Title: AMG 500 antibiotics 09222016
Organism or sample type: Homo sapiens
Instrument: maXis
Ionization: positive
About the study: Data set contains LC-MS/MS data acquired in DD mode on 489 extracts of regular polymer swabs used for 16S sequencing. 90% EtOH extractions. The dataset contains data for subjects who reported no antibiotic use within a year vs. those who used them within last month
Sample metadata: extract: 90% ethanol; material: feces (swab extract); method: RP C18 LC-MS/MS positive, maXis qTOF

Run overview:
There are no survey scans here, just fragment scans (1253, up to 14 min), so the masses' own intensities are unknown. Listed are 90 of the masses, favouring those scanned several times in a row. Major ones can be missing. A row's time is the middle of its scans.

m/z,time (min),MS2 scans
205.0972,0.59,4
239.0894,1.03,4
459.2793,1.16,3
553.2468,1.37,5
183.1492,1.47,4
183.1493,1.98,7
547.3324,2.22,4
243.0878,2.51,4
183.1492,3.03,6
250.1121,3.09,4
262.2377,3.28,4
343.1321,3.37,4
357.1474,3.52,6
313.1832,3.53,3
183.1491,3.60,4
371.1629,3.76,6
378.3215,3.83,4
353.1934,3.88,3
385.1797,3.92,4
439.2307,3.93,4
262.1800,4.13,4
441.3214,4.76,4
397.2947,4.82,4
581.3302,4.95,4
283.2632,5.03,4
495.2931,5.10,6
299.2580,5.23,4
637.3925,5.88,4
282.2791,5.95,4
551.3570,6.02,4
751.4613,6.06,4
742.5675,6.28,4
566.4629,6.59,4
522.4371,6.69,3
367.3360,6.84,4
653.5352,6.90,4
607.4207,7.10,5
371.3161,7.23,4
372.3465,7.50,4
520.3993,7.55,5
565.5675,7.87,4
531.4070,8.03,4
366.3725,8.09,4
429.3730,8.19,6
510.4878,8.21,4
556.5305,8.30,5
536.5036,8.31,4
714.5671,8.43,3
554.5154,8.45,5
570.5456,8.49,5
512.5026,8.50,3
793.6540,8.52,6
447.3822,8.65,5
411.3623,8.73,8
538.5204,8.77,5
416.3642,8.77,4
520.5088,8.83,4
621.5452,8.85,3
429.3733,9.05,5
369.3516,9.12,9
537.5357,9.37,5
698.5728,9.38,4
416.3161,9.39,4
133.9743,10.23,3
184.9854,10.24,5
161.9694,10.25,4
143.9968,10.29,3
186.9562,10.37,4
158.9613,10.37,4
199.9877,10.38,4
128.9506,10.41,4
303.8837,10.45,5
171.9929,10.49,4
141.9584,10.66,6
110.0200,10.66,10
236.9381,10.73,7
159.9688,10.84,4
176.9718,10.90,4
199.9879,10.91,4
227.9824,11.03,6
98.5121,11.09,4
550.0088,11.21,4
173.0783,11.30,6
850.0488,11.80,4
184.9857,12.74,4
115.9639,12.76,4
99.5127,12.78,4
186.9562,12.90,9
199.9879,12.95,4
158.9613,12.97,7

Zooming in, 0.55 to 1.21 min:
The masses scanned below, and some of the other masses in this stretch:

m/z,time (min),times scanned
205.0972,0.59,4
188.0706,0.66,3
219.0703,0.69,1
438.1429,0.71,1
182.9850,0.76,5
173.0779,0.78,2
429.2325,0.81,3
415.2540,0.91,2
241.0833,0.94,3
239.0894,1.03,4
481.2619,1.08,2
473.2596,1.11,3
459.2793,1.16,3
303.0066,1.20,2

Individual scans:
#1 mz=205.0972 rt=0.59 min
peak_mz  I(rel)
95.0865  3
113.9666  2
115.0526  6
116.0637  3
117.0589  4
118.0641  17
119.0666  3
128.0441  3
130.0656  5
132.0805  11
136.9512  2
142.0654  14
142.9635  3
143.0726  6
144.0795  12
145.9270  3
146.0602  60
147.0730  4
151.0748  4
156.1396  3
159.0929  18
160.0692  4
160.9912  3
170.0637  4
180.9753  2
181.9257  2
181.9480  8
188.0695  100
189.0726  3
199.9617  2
C11H12N2O2, seen as [M+H]+. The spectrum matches Tryptophan, c1ccc2[nH]cc(CC(N)C(=O)O)c2c1 (MSI level 2). Could also be O=C(O)CNCc1c[nH]c2ccccc12. Compound class: Indoles and derivatives.
Peaks:
188.0695 C11H10NO2+ loss of NH3
146.0602 C9H8NO+ loss of C2H5NO
144.0795 C10H10N+ loss of CH3NO2
142.0654 C10H8N+ loss of CH5NO2
132.0805 C9H10N+ loss of C2H3NO2
130.0656 C9H8N+ loss of C2H5NO2
118.0641 C8H8N+ loss of C3H5NO2

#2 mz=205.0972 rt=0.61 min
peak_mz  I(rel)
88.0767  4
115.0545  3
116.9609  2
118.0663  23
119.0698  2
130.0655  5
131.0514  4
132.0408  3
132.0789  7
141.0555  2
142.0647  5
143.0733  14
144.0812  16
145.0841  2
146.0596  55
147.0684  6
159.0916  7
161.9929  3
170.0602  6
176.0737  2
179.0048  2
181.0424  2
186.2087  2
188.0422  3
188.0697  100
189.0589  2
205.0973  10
Level 2: Tryptophan | C11H12N2O2 | [M+H]+ | NC(Cc1c[nH]c2ccccc12)C(=O)O The spectrum does not separate it from O=C(O)CNCc1c[nH]c2ccccc12. Compound class: Indoles and derivatives.
Peaks:
205.0973 precursor
188.0697 C11H10NO2+ loss of NH3
170.0602 C11H8NO+ loss of H2O + NH3
159.0916 C10H11N2+ loss of CH2O2
146.0596 C9H8NO+ loss of C2H5NO
144.0812 C10H10N+ loss of CH3NO2
143.0733 C10H9N+•
142.0647 C10H8N+ loss of CH5NO2
130.0655 C9H8N+ loss of C2H5NO2
115.0545 C9H7+ loss of C2H6N2O2

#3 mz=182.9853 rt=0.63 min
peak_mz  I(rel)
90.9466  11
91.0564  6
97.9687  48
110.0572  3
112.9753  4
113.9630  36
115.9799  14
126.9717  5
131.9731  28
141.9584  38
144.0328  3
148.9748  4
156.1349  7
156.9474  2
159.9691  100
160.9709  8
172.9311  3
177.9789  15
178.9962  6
Likely inorganic or metal-containing ion. Estimated probability 0.80.

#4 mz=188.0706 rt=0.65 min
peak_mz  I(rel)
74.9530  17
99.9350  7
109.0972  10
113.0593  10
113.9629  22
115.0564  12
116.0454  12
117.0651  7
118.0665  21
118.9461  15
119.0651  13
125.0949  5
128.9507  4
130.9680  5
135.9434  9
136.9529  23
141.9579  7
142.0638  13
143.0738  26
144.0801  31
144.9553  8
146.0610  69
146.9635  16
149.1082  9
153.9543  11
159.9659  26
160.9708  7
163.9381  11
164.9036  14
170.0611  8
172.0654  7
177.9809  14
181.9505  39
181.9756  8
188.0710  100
Elutes with scan 1, and the two masses fit one molecule, C11H12N2O2, as [M+H]+ there and [M+H-NH3]+ here. The ion is then C11H10NO2+.

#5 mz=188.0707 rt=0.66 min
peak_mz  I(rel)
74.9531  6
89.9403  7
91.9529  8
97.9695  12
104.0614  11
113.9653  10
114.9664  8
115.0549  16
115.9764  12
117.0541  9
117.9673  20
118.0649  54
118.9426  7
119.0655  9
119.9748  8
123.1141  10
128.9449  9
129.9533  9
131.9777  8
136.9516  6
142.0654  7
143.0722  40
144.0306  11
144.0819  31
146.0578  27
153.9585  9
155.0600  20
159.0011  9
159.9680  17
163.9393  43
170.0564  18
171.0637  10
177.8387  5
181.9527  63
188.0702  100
Appears at about the same time as scan 1, and together they fit one molecule, C11H12N2O2, as [M+H]+ there and [M+H-NH3]+ here. So this ion is probably C11H10NO2+.

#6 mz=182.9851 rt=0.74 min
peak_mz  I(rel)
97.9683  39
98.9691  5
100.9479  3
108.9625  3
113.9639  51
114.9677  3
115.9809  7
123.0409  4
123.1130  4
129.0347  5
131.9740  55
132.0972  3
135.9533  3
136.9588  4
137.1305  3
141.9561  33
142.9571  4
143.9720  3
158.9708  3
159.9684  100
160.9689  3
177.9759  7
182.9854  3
Likely inorganic or metal-containing ion. Estimated probability 0.80.

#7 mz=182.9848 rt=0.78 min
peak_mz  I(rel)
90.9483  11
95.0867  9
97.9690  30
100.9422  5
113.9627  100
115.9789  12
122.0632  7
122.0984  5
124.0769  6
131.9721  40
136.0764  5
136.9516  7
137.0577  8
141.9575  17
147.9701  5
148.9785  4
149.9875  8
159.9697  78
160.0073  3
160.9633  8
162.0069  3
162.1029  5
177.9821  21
Likely inorganic or metal-containing ion. Estimated probability 0.80.

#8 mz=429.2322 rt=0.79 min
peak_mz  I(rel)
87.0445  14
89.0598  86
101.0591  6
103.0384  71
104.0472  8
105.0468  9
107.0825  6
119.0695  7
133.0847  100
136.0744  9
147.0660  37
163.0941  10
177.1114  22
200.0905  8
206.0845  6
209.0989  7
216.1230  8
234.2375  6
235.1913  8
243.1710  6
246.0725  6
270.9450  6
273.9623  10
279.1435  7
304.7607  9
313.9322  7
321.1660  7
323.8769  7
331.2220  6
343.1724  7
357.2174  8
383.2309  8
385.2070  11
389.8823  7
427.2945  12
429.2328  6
Tentative composition C18H37O11+. Estimated probability 0.82.
Peaks:
429.2328 precursor
385.2070 C16H33O10+ loss of C2H4O
343.1724 C17H27O7+
279.1435 C12H23O7+
177.1114 C8H17O4+
133.0847 C6H13O3+
119.0695 C5H11O3+
103.0384 C4H7O3+
101.0591 C5H9O2+
89.0598 C4H9O2+
87.0445 C4H7O2+

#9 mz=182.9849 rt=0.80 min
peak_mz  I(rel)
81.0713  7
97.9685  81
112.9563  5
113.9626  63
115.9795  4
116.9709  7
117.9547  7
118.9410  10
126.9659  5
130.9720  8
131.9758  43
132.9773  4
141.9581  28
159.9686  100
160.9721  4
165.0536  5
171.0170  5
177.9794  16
Likely inorganic or metal-containing ion. Estimated probability 0.80.

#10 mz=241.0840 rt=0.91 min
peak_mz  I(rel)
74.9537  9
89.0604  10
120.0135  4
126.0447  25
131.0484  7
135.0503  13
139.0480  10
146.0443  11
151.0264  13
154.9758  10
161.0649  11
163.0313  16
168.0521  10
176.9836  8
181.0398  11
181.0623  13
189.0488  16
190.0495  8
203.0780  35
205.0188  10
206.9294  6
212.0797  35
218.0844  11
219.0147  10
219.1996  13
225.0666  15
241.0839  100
Tentative composition C13H14NaO3+. This ion alone may not settle the call. Some main peaks are unassigned, so the spectrum may be mixed.

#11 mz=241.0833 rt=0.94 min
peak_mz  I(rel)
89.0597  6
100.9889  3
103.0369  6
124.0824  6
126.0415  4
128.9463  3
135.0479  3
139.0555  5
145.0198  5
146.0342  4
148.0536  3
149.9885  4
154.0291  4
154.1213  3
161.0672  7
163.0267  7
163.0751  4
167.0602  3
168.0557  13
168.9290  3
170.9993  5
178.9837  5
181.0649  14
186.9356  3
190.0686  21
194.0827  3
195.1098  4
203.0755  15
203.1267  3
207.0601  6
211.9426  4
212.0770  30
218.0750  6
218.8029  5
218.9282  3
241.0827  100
Tentative composition C13H14NaO3+. This ion alone may not settle the call.

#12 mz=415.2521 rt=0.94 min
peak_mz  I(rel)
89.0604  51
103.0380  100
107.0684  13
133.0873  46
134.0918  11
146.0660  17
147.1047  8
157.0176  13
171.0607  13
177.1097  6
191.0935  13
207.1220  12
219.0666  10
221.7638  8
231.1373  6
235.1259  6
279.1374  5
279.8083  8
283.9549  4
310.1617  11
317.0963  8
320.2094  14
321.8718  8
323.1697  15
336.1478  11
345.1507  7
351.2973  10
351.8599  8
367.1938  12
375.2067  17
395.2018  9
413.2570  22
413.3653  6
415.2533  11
[M+H]+ of C18H38O10, probably Nonaethylene glycol, OCCOCCOCCOCCOCCOCCOCCOCCOCCO.

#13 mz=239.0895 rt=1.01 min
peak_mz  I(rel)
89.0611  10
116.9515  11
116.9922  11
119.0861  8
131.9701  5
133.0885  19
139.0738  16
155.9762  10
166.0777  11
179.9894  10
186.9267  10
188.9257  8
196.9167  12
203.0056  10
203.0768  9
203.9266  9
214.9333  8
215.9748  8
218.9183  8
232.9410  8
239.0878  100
Tentative composition C10H16NaO5+. This ion alone may not settle the call.

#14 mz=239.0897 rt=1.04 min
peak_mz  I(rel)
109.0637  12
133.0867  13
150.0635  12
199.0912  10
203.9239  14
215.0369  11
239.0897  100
Tentative composition C10H16NaO5+. This ion alone may not settle the call.

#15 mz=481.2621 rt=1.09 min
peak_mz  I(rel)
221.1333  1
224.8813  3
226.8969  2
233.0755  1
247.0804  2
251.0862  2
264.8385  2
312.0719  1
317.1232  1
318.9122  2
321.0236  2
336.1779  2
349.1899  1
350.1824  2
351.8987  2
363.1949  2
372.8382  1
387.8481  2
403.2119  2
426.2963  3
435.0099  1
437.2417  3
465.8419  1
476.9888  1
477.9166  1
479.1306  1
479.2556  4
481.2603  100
Tentative composition C20H42NaO11+. This ion alone may not settle the call.

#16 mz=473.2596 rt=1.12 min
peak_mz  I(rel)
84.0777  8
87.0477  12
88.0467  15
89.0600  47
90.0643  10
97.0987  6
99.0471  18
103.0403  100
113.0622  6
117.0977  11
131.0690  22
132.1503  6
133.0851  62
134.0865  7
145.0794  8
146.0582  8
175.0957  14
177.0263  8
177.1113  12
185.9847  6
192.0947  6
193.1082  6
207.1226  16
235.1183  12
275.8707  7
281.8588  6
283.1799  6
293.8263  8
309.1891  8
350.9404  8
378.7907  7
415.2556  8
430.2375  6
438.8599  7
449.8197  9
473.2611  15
The ion is C20H41O12+. Estimated probability 0.95.
Peaks:
473.2611 precursor
309.1891 C14H29O7+
235.1183 C10H19O6+
207.1226 C9H19O5+
177.1113 C8H17O4+
175.0957 C8H15O4+
133.0851 C6H13O3+
131.0690 C6H11O3+
89.0600 C4H9O2+

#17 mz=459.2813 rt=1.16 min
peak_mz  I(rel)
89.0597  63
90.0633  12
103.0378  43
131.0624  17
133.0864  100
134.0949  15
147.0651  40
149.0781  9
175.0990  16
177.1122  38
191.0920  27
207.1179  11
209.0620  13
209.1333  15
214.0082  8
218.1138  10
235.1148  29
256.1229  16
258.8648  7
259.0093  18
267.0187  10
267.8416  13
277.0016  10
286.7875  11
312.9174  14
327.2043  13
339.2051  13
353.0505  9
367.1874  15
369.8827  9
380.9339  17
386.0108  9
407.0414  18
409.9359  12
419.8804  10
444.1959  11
[M+H]+ of C20H42O11, probably decaethylene glycol, OCCOCCOCCOCCOCCOCCOCCOCCOCCOCCO.

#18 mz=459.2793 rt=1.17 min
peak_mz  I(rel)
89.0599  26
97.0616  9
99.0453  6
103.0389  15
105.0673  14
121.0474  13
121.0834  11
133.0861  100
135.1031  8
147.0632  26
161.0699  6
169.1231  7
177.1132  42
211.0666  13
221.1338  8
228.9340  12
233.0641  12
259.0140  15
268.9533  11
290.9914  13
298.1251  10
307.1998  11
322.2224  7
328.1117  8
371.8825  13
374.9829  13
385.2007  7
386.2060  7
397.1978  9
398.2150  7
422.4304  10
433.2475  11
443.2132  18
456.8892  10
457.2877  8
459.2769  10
Tentatively decaethylene glycol, OCCOCCOCCOCCOCCOCCOCCOCCOCCOCCO (C20H42O11, [M+H]+).

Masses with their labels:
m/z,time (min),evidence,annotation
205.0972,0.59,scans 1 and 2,"putatively Tryptophan or an isomer, C11H12N2O2 [M+H]+"
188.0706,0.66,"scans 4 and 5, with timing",probably [M+H-NH3]+ of the molecule that gives 205.0972 (putatively Tryptophan or an isomer)
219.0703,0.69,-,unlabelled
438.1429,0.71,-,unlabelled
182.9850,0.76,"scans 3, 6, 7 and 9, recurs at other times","probably an inorganic or metal-containing ion (perhaps background, or a peak's tail)"
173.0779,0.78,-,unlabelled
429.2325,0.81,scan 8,tentatively C18H37O11+
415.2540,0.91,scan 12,"likely Nonaethylene glycol, C18H38O10 [M+H]+, usually a lab contaminant"
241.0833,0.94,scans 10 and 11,tentatively C13H14NaO3+ (the spectrum may be mixed)
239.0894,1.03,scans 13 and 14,tentatively C10H16NaO5+
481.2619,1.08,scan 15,tentatively C20H42NaO11+
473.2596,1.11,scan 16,C20H41O12+
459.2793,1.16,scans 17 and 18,"likely decaethylene glycol, C20H42O11 [M+H]+, usually a lab contaminant"
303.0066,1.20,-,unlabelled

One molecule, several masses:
- At 0.59 min, 2 masses probably come from one molecule, putatively Tryptophan or an isomer (C11H12N2O2): 205.0972 [M+H]+ and 188.0706 [M+H-NH3]+.